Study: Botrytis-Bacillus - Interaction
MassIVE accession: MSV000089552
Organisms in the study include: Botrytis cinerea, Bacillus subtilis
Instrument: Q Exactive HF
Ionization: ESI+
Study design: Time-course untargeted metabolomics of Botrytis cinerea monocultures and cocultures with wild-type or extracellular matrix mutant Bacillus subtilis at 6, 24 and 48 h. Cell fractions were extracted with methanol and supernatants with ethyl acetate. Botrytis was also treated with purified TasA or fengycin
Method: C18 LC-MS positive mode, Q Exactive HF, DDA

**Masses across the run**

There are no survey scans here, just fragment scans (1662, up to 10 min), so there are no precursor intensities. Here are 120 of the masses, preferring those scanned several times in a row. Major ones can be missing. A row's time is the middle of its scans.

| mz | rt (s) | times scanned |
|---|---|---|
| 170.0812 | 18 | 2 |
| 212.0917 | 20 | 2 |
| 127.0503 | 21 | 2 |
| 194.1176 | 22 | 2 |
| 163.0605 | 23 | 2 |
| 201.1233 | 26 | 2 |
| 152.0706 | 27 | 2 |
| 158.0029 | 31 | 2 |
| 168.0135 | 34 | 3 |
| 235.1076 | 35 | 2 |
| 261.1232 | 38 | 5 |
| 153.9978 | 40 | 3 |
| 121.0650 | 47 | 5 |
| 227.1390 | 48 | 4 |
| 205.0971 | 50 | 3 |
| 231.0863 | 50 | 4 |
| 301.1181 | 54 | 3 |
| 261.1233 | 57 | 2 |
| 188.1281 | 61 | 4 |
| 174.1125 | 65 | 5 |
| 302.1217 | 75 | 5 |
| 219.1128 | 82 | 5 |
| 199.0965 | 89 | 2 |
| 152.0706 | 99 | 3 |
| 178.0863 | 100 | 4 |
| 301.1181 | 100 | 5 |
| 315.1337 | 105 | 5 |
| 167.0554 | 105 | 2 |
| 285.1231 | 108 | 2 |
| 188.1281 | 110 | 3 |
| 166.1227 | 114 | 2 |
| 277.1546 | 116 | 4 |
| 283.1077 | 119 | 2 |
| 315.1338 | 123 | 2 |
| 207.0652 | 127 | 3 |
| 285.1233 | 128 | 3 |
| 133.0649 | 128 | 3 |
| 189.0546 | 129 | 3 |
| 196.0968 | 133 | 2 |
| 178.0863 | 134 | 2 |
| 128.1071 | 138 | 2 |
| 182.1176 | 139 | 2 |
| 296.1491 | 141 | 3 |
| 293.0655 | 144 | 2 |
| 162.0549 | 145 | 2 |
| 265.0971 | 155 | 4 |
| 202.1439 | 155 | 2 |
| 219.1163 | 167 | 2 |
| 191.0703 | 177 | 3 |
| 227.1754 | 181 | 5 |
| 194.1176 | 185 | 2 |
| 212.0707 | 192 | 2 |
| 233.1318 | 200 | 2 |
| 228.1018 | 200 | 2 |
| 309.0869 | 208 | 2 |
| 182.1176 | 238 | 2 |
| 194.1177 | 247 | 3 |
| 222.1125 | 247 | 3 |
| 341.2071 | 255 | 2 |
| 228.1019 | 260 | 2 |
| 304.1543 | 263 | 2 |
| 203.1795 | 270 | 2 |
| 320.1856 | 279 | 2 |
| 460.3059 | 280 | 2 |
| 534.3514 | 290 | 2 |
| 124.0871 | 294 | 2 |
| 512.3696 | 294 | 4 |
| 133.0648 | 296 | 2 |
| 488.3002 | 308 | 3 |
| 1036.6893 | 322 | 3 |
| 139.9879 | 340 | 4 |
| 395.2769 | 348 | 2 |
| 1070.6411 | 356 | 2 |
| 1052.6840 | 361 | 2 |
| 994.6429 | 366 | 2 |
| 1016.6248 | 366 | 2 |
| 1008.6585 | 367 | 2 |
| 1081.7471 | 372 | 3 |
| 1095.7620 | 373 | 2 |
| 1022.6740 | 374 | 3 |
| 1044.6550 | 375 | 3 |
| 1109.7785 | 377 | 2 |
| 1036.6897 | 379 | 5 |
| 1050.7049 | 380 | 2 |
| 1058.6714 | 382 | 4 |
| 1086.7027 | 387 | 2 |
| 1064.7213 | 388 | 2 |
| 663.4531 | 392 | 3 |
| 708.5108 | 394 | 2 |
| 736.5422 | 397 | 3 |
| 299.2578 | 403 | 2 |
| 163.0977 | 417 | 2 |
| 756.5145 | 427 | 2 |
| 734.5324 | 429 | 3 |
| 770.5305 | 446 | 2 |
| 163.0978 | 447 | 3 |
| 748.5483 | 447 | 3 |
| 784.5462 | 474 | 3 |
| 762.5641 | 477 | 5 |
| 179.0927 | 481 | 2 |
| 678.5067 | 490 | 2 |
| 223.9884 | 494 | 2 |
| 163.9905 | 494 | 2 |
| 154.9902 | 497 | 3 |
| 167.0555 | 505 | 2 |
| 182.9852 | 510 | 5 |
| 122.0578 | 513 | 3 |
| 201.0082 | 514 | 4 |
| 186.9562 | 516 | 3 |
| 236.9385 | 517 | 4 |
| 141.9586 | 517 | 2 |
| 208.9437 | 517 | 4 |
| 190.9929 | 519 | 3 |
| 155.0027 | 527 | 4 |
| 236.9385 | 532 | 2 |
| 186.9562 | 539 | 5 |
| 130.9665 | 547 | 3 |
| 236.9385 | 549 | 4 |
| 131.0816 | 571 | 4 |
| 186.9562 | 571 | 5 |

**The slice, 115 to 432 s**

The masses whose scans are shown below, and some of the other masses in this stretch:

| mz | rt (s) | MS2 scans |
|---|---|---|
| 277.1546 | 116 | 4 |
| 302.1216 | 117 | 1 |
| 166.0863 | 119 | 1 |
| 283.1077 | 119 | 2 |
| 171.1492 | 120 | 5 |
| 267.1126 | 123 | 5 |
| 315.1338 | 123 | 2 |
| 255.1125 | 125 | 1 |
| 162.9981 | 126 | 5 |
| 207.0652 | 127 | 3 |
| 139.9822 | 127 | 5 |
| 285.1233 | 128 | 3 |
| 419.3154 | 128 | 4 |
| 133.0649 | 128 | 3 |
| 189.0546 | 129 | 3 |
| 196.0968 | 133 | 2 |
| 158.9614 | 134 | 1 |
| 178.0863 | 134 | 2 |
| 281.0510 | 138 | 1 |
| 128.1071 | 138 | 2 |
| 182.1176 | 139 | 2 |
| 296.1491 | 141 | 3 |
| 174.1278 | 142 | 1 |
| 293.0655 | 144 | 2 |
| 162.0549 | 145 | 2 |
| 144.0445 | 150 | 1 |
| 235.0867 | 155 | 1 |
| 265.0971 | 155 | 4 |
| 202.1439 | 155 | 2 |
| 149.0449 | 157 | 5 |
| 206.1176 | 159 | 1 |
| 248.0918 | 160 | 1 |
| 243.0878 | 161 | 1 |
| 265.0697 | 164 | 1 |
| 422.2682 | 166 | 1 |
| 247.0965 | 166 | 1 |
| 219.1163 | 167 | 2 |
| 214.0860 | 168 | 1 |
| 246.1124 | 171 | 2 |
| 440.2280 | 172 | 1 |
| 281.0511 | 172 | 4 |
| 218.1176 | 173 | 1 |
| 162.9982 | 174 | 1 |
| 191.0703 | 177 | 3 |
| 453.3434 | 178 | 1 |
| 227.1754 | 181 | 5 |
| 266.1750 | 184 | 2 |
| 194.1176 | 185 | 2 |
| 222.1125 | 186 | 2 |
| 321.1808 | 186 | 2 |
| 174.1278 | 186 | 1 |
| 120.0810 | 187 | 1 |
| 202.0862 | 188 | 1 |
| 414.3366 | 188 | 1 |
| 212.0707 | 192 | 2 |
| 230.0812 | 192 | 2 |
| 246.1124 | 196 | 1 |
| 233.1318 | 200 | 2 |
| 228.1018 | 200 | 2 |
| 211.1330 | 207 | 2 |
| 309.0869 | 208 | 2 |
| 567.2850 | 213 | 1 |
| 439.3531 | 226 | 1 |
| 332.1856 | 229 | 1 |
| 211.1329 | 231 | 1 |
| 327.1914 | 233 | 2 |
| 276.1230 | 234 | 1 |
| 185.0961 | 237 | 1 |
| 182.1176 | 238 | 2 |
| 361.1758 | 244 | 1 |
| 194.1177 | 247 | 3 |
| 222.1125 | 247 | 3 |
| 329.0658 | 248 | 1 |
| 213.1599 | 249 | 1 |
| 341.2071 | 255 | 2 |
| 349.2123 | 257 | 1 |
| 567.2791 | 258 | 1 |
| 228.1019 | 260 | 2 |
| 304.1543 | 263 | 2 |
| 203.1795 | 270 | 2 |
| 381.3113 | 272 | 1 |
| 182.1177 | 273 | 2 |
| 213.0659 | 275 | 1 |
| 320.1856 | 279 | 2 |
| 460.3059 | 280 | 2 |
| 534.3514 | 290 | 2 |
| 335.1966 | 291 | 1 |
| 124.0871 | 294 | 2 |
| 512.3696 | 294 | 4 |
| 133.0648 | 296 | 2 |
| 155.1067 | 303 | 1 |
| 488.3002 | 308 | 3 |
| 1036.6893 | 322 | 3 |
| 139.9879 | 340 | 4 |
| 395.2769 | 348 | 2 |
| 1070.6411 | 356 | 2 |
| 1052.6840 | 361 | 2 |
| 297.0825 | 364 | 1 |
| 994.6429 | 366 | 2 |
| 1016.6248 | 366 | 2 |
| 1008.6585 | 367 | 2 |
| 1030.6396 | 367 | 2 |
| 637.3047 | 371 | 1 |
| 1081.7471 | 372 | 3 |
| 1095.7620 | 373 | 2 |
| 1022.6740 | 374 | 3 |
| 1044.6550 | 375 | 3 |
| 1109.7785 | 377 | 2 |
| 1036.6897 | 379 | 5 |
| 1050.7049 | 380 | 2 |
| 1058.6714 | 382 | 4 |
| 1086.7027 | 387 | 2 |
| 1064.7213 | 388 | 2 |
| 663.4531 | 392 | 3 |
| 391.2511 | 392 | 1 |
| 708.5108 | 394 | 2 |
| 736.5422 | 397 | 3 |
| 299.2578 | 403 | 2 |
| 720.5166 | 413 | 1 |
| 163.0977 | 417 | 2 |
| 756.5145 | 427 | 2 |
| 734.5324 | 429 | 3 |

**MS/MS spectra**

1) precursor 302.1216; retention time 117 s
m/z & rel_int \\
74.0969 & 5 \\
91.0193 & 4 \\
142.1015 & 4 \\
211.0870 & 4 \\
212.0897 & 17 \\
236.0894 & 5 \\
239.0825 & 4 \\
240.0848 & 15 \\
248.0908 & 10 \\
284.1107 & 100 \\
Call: Ion formula C16H17N2O4+; adduct and structure open. The selected precursor is its M+1 isotope peak.

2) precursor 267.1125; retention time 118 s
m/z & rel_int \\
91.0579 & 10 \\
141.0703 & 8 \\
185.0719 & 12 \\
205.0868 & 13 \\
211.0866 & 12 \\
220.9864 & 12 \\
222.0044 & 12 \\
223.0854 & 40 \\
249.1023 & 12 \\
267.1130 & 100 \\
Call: Ion formula C16H15N2O2+; adduct and structure open. This scan alone may not settle the call.

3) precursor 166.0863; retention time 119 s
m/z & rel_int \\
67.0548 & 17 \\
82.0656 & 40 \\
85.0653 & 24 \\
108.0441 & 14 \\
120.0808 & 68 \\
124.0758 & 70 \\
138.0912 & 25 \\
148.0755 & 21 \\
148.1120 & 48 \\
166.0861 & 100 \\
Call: Likely formula C9H11NO2 ([M+H]+, ion C9H12NO2+).
Peak formulas, by exact mass:
  166.0861 precursor
  148.0755 C9H10NO+ loss of H2O
  138.0912 C8H12NO+ loss of CO
  124.0758 C7H10NO+ loss of C2H2O
  120.0808 C8H10N+ loss of CH2O2
  108.0441 C6H6NO+ loss of C3H6O
  85.0653 C5H9O+ loss of C4H3NO
  82.0656 C5H8N+ loss of C4H4O2
  67.0548 C5H7+ loss of C4H5NO2
Candidates for C9H11NO2 [M+H]+, with the chance of each:
  Phenylalanine, NC(Cc1ccccc1)C(=O)O (0.26)
  none of these (0.74)

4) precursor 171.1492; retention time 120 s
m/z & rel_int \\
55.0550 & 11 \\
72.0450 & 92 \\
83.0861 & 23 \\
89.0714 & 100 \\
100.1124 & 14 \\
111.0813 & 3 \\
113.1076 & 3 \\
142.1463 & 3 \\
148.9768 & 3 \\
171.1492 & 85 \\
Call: Likely formula C9H18N2O ([M+H]+, ion C9H19N2O+).
Peak formulas, by exact mass:
  171.1492 precursor
  100.1124 C6H14N+ loss of C3H5NO
  89.0714 C3H9N2O+ loss of C6H10
  83.0861 C6H11+ loss of C3H8N2O
  72.0450 C3H6NO+ loss of C6H13N
  55.0550 C4H7+
Candidates for C9H18N2O [M+H]+, with the chance of each:
  3-Cyclohexyl-1,1-dimethylurea, CN(C)C(=O)NC1CCCCC1 (0.28)
  none of these (0.72)

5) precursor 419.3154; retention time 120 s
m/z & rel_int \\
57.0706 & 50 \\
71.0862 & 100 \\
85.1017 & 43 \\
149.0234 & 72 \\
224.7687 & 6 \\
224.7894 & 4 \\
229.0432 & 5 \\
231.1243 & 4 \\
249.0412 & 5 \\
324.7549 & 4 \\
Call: Likely formula C26H42O4 ([M+H]+, ion C26H43O4+). Likely class: Benzene and substituted derivatives.
Peak formulas, by exact mass:
  149.0234 C8H5O3+
  85.1017 C6H13+
  71.0862 C5H11+
  57.0706 C4H9+

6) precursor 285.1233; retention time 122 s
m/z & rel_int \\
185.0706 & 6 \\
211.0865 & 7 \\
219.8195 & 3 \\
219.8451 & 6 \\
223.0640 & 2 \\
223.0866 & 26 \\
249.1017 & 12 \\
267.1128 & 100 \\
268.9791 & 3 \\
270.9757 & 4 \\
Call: [M+H]+ of C16H16N2O3; a weak lead is Fusarindole D, O=C(CCC(O)CO)c1nccc2c1[nH]c1ccccc12 or something close to it.
Peak formulas, by exact mass:
  267.1128 C16H15N2O2+ loss of H2O
  249.1017 C16H13N2O+ loss of 2 H2O
  223.0866 C14H11N2O+ loss of C2H6O2
  211.0865 C13H11N2O+ loss of C3H6O2
  185.0706 C11H9N2O+
Candidates for C16H16N2O3 [M+H]+, with the chance of each:
  Fusarindole D, O=C(CCC(O)CO)c1nccc2c1[nH]c1ccccc12 (0.31)
  Fusarindole E, O=C(c1nccc2c1[nH]c1ccccc12)C(O)CCCO (0.08)
  CC(O)C(O)CC(=O)c1nccc2c1[nH]c1ccccc12 (in silico) (0.03)
  none of these (0.58)

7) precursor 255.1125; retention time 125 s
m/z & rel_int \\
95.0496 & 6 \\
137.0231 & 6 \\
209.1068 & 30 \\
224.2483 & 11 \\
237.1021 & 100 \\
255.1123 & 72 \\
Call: Likely formula C15H14N2O2 ([M+H]+, ion C15H15N2O2+).
Peak formulas, by exact mass:
  255.1123 precursor
  237.1021 C15H13N2O+ loss of H2O
  209.1068 C14H13N2+ loss of CH2O2
  95.0496 C6H7O+
Candidates for C15H14N2O2 [M+H]+, with the chance of each:
  3-hydroxy-3-[(6-methyl-2-pyridinyl)methyl]-1H-indol-2-one, Cc1cccc(CC2(O)C(=O)Nc3ccccc32)n1 (0.07)
  1,2,3-trimethylpyrido[1,2-a]benzimidazole-4-carboxylic acid, Cc1c(C)c(C)n2c(nc3ccccc32)c1C(=O)O (0.06)
  3-(2-methyl-9H-pyrido[3,4-b]indol-2-ium-1-yl)propanoate, Cn1ccc2c3ccccc3nc-2c1CCC(=O)O (0.04)
  none of these (0.83)

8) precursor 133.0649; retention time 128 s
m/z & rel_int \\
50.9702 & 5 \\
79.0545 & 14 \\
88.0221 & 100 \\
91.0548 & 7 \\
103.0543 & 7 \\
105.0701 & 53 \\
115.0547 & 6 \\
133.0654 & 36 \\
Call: Ion formula C9H9O+; adduct and structure open.

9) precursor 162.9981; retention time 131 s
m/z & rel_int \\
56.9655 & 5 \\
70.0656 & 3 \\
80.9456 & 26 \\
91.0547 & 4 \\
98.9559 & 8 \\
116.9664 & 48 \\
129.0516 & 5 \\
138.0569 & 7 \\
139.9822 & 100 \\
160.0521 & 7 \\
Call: Likely inorganic or metal-containing ion.

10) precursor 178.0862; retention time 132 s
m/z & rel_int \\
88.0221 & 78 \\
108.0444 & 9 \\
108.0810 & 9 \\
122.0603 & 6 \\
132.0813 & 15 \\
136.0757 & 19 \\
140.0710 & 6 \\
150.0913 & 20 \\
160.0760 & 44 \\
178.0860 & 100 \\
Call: Ion formula C10H12NO2+; adduct and structure open.
Peak formulas, by exact mass:
  178.0860 precursor
  160.0760 C10H10NO+ loss of H2O
  150.0913 C9H12NO+ loss of CO
  140.0710 C7H10NO2+ loss of C3H2
  136.0757 C8H10NO+ loss of C2H2O
  132.0813 C9H10N+ loss of CH2O2
  122.0603 C7H8NO+ loss of C3H4O
  108.0810 C7H10N+ loss of C3H2O2
  108.0444 C6H6NO+ loss of C4H6O

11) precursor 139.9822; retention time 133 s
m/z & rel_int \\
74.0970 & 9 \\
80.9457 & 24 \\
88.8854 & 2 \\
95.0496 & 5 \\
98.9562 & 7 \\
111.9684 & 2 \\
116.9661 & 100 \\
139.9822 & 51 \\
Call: Likely inorganic or metal-containing ion.

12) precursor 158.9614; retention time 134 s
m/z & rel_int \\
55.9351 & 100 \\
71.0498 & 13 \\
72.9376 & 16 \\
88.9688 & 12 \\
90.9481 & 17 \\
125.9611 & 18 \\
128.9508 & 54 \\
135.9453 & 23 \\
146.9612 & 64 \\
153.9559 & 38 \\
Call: Likely salt cluster ion.

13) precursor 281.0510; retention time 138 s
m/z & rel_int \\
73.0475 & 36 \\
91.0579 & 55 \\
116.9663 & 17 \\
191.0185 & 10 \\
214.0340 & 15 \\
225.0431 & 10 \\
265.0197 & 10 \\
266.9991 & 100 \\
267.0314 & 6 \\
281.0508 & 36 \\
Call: Likely siloxane background ion.

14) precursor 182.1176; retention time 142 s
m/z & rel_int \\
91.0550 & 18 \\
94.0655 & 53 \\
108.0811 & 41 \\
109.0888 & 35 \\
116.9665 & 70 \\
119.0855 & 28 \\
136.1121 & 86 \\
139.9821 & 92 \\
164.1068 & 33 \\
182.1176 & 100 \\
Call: Ion formula C10H16NO2+; adduct and structure open.
Peak formulas, by exact mass:
  182.1176 precursor
  164.1068 C10H14NO+ loss of H2O
  136.1121 C9H14N+ loss of CH2O2
  119.0855 C9H11+ loss of CH5NO2
  108.0811 C7H10N+ loss of C3H6O2
  94.0655 C6H8N+ loss of C4H8O2
  91.0550 C7H7+ loss of C3H9NO2

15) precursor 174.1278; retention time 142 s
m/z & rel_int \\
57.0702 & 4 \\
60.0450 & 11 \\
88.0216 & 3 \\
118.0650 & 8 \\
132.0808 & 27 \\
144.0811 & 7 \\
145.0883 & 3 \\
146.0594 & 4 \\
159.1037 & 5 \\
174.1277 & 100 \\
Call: Tentatively 2,2,4-Trimethyl-1,2-dihydroquinoline, CC1=CC(C)(C)Nc2ccccc21 (C12H15N, [M+H]+).
Peak formulas, by exact mass:
  174.1277 precursor
  159.1037 C11H13N+•
  145.0883 C10H11N+•
  144.0811 C10H10N+ loss of C2H6
  132.0808 C9H10N+ loss of C3H6
  118.0650 C8H8N+ loss of C4H8
  57.0702 C4H9+
Candidates for C12H15N [M+H]+, with the chance of each:
  2,2,4-Trimethyl-1,2-dihydroquinoline, CC1=CC(C)(C)Nc2ccccc21 (0.56)
  none of these (0.44)

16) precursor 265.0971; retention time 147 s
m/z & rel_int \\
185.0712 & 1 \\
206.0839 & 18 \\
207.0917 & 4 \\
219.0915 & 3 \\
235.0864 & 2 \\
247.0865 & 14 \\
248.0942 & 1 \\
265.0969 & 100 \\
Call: Likely Perlolyrine, OCc1ccc(-c2nccc3c2[nH]c2ccccc23)o1 (C16H12N2O2, [M+H]+).
Peak formulas, by exact mass:
  265.0969 precursor
  247.0865 C16H11N2O+ loss of H2O
  235.0864 C15H11N2O+ loss of CH2O
  219.0915 C15H11N2+ loss of CH2O2
  207.0917 C14H11N2+ loss of C2H2O2
  206.0839 C14H10N2+•
  185.0712 C11H9N2O+ loss of C5H4O
Candidates for C16H12N2O2 [M+H]+, with the chance of each:
  Perlolyrine, OCc1ccc(-c2nccc3c2[nH]c2ccccc23)o1 (0.73)
  none of these (0.27)

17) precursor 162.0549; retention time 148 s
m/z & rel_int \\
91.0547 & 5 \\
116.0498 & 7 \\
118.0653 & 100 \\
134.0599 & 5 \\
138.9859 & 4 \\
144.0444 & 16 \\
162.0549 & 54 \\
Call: Neutral formula C9H7NO2 ([M+H]+); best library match Indole-3-carboxylic acid, SMILES O=C(O)c1c[nH]c2ccccc12. Isomers are not excluded. (Indoles and derivatives).
Peak formulas, by exact mass:
  162.0549 precursor
  144.0444 C9H6NO+ loss of H2O
  134.0599 C8H8NO+ loss of CO
  118.0653 C8H8N+ loss of CO2
  116.0498 C8H6N+ loss of CH2O2
  91.0547 C7H7+ loss of C2HNO2

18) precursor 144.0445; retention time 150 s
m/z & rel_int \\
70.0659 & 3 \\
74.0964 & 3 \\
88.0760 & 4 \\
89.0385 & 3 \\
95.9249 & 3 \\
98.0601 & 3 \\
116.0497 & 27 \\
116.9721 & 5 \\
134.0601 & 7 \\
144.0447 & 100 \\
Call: Elutes with scan 17, and the two masses fit one molecule, C9H7NO2, as [M+H]+ there and [M+H-H2O]+ here. That would make the ion C9H6NO+.
Peak formulas, by exact mass:
  144.0447 precursor
  116.0497 C8H6N+ loss of CO
  89.0385 C7H5+ loss of C2HNO
Candidates for C9H7NO2 [M+H-H2O]+, with the chance of each:
  Indole-2-carboxylic acid, O=C(O)c1cc2ccccc2[nH]1 (0.13)
  Indole-3-carboxylic acid, O=C(O)c1c[nH]c2ccccc12 (0.06)
  none of these (0.81)

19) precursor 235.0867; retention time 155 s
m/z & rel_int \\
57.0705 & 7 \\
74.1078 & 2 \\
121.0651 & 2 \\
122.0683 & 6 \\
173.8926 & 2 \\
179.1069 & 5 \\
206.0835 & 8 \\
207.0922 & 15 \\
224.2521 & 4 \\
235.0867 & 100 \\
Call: Tentative composition C15H11N2O+.

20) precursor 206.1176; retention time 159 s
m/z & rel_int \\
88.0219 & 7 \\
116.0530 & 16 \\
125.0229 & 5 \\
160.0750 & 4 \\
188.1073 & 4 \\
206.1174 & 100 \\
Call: Ion formula C12H16NO2+; adduct and structure open. This scan alone may not settle the call.

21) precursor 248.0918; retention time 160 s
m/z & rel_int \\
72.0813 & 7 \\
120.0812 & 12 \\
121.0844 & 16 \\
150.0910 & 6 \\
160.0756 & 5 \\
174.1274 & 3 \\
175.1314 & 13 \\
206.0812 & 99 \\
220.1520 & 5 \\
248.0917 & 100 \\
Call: Tentative composition C13H14NO4+.
Peak formulas, by exact mass:
  248.0917 precursor
  206.0812 C11H12NO3+ loss of C2H2O
  160.0756 C10H10NO+ loss of C3H4O3
  150.0910 C9H12NO+ loss of C4H2O3
  120.0812 C8H10N+

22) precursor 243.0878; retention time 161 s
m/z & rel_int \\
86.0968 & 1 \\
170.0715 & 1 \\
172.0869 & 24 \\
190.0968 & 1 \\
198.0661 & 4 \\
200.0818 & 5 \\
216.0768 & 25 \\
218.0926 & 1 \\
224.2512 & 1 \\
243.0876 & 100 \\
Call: [M+H]+, C12H10N4O2, Cc1cc2nc3nc(O)nc(O)c3nc2cc1C, lumichrome [level 2].
Peak formulas, by exact mass:
  243.0876 precursor
  216.0768 C11H10N3O2+ loss of HCN
  200.0818 C11H10N3O+ loss of HNCO
  198.0661 C11H8N3O+ loss of CH3NO
  172.0869 C10H10N3+ loss of C2HNO2

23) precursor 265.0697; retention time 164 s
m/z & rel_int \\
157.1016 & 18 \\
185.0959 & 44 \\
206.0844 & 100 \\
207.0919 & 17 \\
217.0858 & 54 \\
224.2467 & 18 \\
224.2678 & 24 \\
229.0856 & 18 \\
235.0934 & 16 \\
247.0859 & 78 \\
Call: Comes out with scan 22, and the two masses fit one molecule, C12H10N4O2, as [M+H]+ there and [M+Na]+ here. The ion is then C12H10N4NaO2+.

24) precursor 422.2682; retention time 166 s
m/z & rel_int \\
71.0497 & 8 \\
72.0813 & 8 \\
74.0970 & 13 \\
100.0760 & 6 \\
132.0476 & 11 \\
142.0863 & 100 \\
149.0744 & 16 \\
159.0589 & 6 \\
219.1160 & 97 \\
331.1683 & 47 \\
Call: Tentative formulas, best first: C19H40N3O5S+ 0.40. Small ions: 142.0863 C7H12NO2+, 100.0760 C5H10NO+, 74.0970 C4H12N+, 72.0813 C4H10N+, 71.0497 C4H7O+.

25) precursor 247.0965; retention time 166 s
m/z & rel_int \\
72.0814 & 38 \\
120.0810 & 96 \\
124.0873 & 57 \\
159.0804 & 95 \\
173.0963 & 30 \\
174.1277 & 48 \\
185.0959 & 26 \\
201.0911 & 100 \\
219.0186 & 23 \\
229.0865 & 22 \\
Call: Neutral losses: H2O to 229.0865, CH2O2 to 201.0911, C2H2O3 to 173.0963. Small ions: 124.0873 C6H10N3+, 72.0814 C4H10N+.

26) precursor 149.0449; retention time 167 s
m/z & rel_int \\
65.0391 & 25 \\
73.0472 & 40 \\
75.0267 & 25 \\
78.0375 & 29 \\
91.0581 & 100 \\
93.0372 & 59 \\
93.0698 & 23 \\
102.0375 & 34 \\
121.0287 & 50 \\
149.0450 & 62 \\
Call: No annotation.

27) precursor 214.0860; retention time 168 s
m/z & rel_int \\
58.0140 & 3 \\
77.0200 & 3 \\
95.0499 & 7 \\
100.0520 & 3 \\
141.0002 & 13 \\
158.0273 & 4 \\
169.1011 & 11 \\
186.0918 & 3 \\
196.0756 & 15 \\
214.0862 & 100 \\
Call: Tentative composition C13H12NO2+.

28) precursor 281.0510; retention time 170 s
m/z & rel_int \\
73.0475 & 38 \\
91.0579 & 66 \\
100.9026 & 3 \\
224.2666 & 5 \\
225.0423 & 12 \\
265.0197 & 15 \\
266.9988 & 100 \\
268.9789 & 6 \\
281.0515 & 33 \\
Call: Likely siloxane background ion.

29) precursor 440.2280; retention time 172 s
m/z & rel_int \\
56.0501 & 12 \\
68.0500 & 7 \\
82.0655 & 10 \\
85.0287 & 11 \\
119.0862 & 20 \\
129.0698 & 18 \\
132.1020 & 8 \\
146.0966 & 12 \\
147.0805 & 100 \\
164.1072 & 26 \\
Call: Tentative composition C22H34NO8+.
Peak formulas, by exact mass:
  164.1072 C10H14NO+
  147.0805 C10H11O+
  146.0966 C10H12N+
  132.1020 C6H14NO2+
  129.0698 C10H9+
  119.0862 C9H11+
  85.0287 C4H5O2+
  82.0655 C5H8N+
  68.0500 C4H6N+
  56.0501 C3H6N+

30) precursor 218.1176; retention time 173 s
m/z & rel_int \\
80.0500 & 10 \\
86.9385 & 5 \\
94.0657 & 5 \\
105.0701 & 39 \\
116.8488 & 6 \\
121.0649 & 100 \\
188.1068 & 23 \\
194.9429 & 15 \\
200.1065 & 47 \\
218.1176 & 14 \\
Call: Likely formula C13H15NO2 ([M+H]+, ion C13H16NO2+).
Peak formulas, by exact mass:
  218.1176 precursor
  200.1065 C13H14NO+ loss of H2O
  188.1068 C12H14NO+ loss of CH2O
  121.0649 C8H9O+ loss of C5H7NO
  105.0701 C8H9+
  94.0657 C6H8N+
  80.0500 C5H6N+
Candidates for C13H15NO2 [M+H]+, with the chance of each:
  OCc1cccn1CCc1ccc(O)cc1 (in silico) (0.14)
  [4-[[3-(hydroxymethyl)pyrrol-1-yl]methyl]phenyl]methanol, OCc1ccc(Cn2ccc(CO)c2)cc1 (0.05)
  none of these (0.81)

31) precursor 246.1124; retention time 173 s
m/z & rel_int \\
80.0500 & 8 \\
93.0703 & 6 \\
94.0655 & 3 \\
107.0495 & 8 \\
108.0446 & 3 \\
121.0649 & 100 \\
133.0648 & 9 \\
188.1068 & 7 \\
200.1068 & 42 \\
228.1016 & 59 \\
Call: Ion formula C14H16NO3+; adduct and structure open.
Peak formulas, by exact mass:
  228.1016 C14H14NO2+ loss of H2O
  200.1068 C13H14NO+ loss of CH2O2
  188.1068 C12H14NO+ loss of C2H2O2
  133.0648 C9H9O+
  121.0649 C8H9O+
  107.0495 C7H7O+
  93.0703 C7H9+
  80.0500 C5H6N+

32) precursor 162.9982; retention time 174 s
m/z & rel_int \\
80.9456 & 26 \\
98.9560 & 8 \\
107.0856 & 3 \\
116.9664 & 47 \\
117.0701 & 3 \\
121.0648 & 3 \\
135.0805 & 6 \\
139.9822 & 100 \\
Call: Likely inorganic or metal-containing ion.

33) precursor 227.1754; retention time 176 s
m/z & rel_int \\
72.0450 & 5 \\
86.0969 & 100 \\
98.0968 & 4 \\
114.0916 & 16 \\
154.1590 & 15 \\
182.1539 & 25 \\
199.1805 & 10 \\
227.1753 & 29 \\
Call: Ion formula C12H23N2O2+; adduct and structure open. Likely class: Carboxylic acids and derivatives.
Peak formulas, by exact mass:
  227.1753 precursor
  199.1805 C11H23N2O+ loss of CO
  182.1539 C11H20NO+ loss of CH3NO
  154.1590 C10H20N+ loss of C2H3NO2
  114.0916 C6H12NO+
  86.0969 C5H12N+
  72.0450 C3H6NO+

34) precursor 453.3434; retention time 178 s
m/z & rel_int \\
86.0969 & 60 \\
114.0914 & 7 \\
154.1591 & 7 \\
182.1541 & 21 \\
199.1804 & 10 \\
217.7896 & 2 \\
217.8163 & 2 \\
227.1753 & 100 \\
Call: Ion formula C24H45N4O4+; adduct and structure open. Likely class: Carboxylic acids and derivatives.
Peak formulas, by exact mass:
  227.1753 C12H23N2O2+
  199.1804 C11H23N2O+
  182.1541 C11H20NO+
  154.1591 C10H20N+
  114.0914 C6H12NO+
  86.0969 C5H12N+

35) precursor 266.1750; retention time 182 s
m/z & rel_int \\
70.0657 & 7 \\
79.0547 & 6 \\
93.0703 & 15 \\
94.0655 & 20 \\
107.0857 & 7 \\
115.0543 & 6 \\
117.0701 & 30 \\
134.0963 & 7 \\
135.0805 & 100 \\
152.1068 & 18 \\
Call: Ion formula C15H24NO3+; adduct and structure open.
Peak formulas, by exact mass:
  152.1068 C9H14NO+
  135.0805 C9H11O+
  134.0963 C9H12N+
  117.0701 C9H9+
  115.0543 C9H7+
  107.0857 C8H11+
  94.0655 C6H8N+
  93.0703 C7H9+
  79.0547 C6H7+
  70.0657 C4H8N+

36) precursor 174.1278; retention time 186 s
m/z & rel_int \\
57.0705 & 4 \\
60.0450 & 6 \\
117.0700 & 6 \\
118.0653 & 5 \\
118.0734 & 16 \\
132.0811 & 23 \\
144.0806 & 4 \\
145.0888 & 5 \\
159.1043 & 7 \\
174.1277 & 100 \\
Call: Likely formula C12H15N ([M+H]+, ion C12H16N+).
Peak formulas, by exact mass:
  174.1277 precursor
  159.1043 C11H13N+•
  145.0888 C10H11N+•
  144.0806 C10H10N+ loss of C2H6
  132.0811 C9H10N+ loss of C3H6
  118.0653 C8H8N+ loss of C4H8
  117.0700 C9H9+ loss of C3H7N
  57.0705 C4H9+
Candidates for C12H15N [M+H]+, with the chance of each:
  2,2,4-Trimethyl-1,2-dihydroquinoline, CC1=CC(C)(C)Nc2ccccc21 (0.33)
  none of these (0.67)

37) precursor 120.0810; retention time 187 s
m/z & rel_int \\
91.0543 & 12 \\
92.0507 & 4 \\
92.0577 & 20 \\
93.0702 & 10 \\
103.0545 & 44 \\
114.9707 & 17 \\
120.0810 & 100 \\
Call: Ion formula C8H10N+; adduct and structure open.
Peak formulas, by exact mass:
  120.0810 precursor
  103.0545 C8H7+ loss of NH3
  93.0702 C7H9+ loss of HCN
  91.0543 C7H7+ loss of CH3N

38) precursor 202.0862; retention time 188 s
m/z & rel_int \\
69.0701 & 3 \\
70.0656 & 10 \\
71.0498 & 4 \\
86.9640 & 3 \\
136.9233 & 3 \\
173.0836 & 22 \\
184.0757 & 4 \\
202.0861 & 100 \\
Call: Ion formula C12H12NO2+; adduct and structure open.
Peak formulas, by exact mass:
  202.0861 precursor
  184.0757 C12H10NO+ loss of H2O
  173.0836 C11H11NO+•
  71.0498 C4H7O+
  70.0656 C4H8N+

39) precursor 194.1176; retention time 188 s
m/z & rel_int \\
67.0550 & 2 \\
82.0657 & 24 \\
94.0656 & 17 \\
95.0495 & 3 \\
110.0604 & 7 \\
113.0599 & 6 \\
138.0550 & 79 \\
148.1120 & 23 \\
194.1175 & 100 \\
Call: Ion formula C11H16NO2+; adduct and structure open. May be an in-source fragment.
Peak formulas, by exact mass:
  194.1175 precursor
  148.1120 C10H14N+ loss of CH2O2
  138.0550 C7H8NO2+ loss of C4H8
  113.0599 C6H9O2+ loss of C5H7N
  110.0604 C6H8NO+ loss of C5H8O
  94.0656 C6H8N+
  82.0657 C5H8N+

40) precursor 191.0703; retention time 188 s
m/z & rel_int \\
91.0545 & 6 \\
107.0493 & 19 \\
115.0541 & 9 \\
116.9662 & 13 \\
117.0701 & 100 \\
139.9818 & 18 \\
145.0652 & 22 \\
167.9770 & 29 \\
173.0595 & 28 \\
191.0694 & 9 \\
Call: Ion formula C11H11O3+; adduct and structure open.
Peak formulas, by exact mass:
  191.0694 precursor
  173.0595 C11H9O2+ loss of H2O
  145.0652 C10H9O+ loss of CH2O2
  117.0701 C9H9+ loss of C2H2O3
  115.0541 C9H7+ loss of C2H4O3
  107.0493 C7H7O+ loss of C4H4O2
  91.0545 C7H7+

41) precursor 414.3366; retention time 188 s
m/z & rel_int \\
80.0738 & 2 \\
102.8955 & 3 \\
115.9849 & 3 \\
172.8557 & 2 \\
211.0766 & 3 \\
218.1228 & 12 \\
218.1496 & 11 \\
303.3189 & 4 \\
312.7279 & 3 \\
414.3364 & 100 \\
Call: Tentative composition C27H44NO2+.

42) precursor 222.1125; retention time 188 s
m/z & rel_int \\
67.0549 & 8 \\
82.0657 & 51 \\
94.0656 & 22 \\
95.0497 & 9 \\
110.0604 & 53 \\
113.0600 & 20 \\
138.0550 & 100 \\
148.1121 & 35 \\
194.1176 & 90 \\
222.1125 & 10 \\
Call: Likely formula C12H15NO3 ([M+H]+, ion C12H16NO3+).
Peak formulas, by exact mass:
  222.1125 precursor
  194.1176 C11H16NO2+ loss of CO
  148.1121 C10H14N+ loss of C2H2O3
  138.0550 C7H8NO2+ loss of C5H8O
  113.0600 C6H9O2+
  110.0604 C6H8NO+
  95.0497 C6H7O+
  94.0656 C6H8N+
  82.0657 C5H8N+
  67.0549 C5H7+
Candidates for C12H15NO3 [M+H]+, with the chance of each:
  CCC(C)C1C(=O)OCc2ccc(C=O)n21 (0.31)
  Cc1ccc(C=O)n1C1C(=O)OC(C)C1C (in silico) (0.03)
  none of these (0.66)

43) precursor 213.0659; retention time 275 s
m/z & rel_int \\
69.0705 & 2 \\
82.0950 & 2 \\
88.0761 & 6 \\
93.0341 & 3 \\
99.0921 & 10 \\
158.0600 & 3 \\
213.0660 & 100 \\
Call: Small ions: 99.0921 C5H11N2+, 93.0341 C6H5O+, 88.0761 C4H10NO+.

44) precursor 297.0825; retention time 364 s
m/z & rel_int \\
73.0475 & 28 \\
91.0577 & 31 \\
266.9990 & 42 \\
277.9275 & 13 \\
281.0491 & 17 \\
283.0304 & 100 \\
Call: Likely iron adduct ion: FeC10H25O4S+.

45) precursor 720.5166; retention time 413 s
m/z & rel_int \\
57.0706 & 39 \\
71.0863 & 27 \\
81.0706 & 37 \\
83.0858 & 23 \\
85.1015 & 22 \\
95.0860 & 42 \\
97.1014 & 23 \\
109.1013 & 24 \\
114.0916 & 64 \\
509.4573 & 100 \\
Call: Tentative formulas, best first: C38H75NO9P+ 0.87. The first would be C38H74NO9P as [M+H]+. Under C38H75NO9P+: fragment formulas: 509.4573 C32H61O4+, 114.0916 C6H12NO+, 109.1013 C8H13+, 97.1014 C7H13+, 95.0860 C7H11+, 85.1015 C6H13+, 83.0858 C6H11+, 81.0706 C6H9+, 71.0863 C5H11+, 57.0706 C4H9+.

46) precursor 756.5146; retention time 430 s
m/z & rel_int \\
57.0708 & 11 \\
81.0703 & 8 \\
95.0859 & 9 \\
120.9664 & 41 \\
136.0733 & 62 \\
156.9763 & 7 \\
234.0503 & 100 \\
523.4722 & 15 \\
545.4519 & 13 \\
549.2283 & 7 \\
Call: Small ions: 95.0859 C7H11+, 81.0703 C6H9+.

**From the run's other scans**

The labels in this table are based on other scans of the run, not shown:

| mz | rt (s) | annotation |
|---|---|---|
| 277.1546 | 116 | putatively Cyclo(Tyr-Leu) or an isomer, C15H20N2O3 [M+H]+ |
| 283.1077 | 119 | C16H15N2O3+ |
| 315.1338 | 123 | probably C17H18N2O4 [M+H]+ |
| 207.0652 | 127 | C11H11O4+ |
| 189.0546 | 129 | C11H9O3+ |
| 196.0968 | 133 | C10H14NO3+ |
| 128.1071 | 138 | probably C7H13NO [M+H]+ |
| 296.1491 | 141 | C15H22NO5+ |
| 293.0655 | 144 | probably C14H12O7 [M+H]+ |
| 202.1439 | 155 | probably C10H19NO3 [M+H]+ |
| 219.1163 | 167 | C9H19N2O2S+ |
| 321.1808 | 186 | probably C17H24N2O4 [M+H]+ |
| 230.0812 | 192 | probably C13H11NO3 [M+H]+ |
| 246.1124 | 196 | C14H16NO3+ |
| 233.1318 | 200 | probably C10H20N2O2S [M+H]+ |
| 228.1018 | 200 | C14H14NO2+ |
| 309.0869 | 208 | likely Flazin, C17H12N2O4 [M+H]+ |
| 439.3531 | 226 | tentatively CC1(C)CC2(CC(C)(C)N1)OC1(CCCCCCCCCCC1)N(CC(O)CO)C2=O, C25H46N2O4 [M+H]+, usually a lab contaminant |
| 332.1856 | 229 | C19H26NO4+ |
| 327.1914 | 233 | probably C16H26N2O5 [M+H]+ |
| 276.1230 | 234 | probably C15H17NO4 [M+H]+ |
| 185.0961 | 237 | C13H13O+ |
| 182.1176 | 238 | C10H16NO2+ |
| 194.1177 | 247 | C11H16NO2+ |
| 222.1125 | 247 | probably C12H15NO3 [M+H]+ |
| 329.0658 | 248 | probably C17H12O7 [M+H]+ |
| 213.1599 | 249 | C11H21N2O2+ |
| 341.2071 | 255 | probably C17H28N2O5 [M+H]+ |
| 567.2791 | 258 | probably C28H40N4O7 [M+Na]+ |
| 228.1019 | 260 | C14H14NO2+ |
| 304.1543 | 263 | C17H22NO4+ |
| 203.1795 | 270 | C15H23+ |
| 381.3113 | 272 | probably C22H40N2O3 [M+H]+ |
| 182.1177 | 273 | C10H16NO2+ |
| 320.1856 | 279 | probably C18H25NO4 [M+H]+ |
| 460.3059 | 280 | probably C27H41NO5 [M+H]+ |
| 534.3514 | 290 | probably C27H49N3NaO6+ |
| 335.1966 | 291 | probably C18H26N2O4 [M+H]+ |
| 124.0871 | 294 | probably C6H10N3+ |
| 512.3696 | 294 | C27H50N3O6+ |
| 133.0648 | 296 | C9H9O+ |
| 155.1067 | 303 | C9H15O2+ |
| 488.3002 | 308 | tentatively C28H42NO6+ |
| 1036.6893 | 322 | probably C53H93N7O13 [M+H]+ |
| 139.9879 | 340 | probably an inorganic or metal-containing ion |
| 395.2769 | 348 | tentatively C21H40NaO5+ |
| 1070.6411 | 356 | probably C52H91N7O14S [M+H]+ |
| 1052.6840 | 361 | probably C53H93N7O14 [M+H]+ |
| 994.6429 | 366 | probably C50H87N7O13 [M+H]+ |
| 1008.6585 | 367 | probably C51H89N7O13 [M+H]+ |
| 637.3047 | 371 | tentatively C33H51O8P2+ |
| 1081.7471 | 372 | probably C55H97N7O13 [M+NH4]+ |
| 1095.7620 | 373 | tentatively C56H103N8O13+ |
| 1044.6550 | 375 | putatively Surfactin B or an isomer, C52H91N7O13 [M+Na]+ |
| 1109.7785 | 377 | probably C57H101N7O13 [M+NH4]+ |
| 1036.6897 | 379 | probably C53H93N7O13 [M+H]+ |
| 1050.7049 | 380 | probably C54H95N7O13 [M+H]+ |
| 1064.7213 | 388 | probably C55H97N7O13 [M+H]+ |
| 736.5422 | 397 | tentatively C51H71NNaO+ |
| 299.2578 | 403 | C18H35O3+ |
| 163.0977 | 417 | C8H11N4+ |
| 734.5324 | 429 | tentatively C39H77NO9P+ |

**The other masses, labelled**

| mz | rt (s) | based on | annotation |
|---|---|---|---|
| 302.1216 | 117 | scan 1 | perhaps an isotope peak of C16H17N2O4+ |
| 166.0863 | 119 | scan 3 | probably C9H11NO2 [M+H]+ |
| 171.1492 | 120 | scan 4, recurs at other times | probably C9H18N2O [M+H]+ (perhaps background, or a peak's tail) |
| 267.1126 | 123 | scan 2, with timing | probably [M+H-H2O]+ of the molecule that gives 285.1233 (tentatively Fusarindole D or an isomer) |
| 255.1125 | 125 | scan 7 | probably C15H14N2O2 [M+H]+ |
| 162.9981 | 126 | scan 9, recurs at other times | probably an inorganic or metal-containing ion (perhaps background, or a peak's tail) |
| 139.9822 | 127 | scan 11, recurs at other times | probably an inorganic or metal-containing ion (perhaps background, or a peak's tail) |
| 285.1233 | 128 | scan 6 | tentatively Fusarindole D or an isomer, C16H16N2O3 [M+H]+ |
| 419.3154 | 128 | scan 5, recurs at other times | probably C26H42O4 [M+H]+ (perhaps background, or a peak's tail) |
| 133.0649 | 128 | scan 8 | probably C9H9O+ |
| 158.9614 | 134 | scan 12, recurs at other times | probably a salt cluster ion (perhaps background, or a peak's tail) |
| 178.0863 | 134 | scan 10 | C10H12NO2+ |
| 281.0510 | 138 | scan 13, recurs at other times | probably a siloxane background ion (perhaps background, or a peak's tail) |
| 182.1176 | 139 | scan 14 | C10H16NO2+ |
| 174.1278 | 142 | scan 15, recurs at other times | tentatively 2,2,4-Trimethyl-1,2-dihydroquinoline, C12H15N [M+H]+, usually a lab contaminant (perhaps background, or a peak's tail) |
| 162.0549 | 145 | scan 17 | putatively Indole-3-carboxylic acid, C9H7NO2 [M+H]+ |
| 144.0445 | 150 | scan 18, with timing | probably [M+H-H2O]+ of the molecule that gives 162.0549 (putatively Indole-3-carboxylic acid) |
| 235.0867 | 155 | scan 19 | tentatively C15H11N2O+ |
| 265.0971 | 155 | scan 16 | likely Perlolyrine, C16H12N2O2 [M+H]+ |
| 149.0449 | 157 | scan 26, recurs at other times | unlabelled (perhaps background, or a peak's tail) |
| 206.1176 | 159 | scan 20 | probably C12H16NO2+ |
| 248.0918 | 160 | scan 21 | tentatively C13H14NO4+ |
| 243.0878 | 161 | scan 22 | putatively lumichrome, C12H10N4O2 [M+H]+ |
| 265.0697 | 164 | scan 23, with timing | probably [M+Na]+ of the molecule that gives 243.0878 (putatively lumichrome) |
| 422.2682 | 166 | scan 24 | unlabelled |
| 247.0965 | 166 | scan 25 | unlabelled |
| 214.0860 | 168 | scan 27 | tentatively C13H12NO2+ |
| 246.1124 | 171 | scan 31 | C14H16NO3+ |
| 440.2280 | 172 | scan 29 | tentatively C22H34NO8+ |
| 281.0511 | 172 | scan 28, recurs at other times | probably a siloxane background ion (perhaps background, or a peak's tail) |
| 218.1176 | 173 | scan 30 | probably C13H15NO2 [M+H]+ |
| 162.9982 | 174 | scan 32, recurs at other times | probably an inorganic or metal-containing ion (perhaps background, or a peak's tail) |
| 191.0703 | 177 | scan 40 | C11H11O3+ |
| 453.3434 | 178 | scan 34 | C24H45N4O4+ |
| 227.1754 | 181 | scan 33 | C12H23N2O2+ |
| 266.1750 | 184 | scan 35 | C15H24NO3+ |
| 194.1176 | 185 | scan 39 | C11H16NO2+ |
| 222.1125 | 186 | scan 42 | probably C12H15NO3 [M+H]+ |
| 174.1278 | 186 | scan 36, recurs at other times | probably C12H15N [M+H]+ (perhaps background, or a peak's tail) |
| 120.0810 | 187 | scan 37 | C8H10N+ |
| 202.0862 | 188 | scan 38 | C12H12NO2+ |
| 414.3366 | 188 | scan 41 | tentatively C27H44NO2+ |
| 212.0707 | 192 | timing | probably [M+H-H2O]+ of the molecule that gives 230.0812 (C13H11NO3) |
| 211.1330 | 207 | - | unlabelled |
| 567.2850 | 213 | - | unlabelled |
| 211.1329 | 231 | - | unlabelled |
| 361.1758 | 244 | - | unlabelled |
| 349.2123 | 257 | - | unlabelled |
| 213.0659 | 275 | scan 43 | unlabelled |
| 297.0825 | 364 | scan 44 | probably an iron adduct ion |
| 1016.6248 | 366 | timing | probably [M+Na]+ of the molecule that gives 994.6429 (C50H87N7O13) |
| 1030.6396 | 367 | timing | probably [M+Na]+ of the molecule that gives 1008.6585 (C51H89N7O13) |
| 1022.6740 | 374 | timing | probably [M+H]+ of the molecule that gives 1044.6550 (putatively Surfactin B or an isomer) |
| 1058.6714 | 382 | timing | probably [M+Na]+ of the molecule that gives 1036.6897 (C53H93N7O13) |
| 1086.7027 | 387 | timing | probably [M+Na]+ of the molecule that gives 1064.7213 (C55H97N7O13) |
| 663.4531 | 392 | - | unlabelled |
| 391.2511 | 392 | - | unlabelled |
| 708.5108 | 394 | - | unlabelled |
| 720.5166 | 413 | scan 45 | unlabelled |
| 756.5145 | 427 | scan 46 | unlabelled |

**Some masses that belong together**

- At 128 s, 2 masses probably come from one molecule, tentatively Fusarindole D or an isomer (C16H16N2O3): 285.1233 [M+H]+ and 267.1126 [M+H-H2O]+.
- At 145 s, 2 masses probably come from one molecule, putatively Indole-3-carboxylic acid (C9H7NO2): 162.0549 [M+H]+ and 144.0445 [M+H-H2O]+.
- At 161 s, 2 masses probably come from one molecule, putatively lumichrome (C12H10N4O2): 243.0878 [M+H]+ and 265.0697 [M+Na]+.
- At 192 s, 2 masses probably come from one molecule, C13H11NO3: 230.0812 [M+H]+ and 212.0707 [M+H-H2O]+.
- At 366 s, 2 masses probably come from one molecule, C50H87N7O13: 994.6429 [M+H]+ and 1016.6248 [M+Na]+.
- At 367 s, 2 masses probably come from one molecule, C51H89N7O13: 1008.6585 [M+H]+ and 1030.6396 [M+Na]+.
- At 375 s, 2 masses probably come from one molecule, putatively Surfactin B or an isomer (C52H91N7O13): 1044.6550 [M+Na]+ and 1022.6740 [M+H]+.
- At 379 s, 2 masses probably come from one molecule, C53H93N7O13: 1036.6897 [M+H]+ and 1058.6714 [M+Na]+.
- At 388 s, 2 masses probably come from one molecule, C55H97N7O13: 1064.7213 [M+H]+ and 1086.7027 [M+Na]+.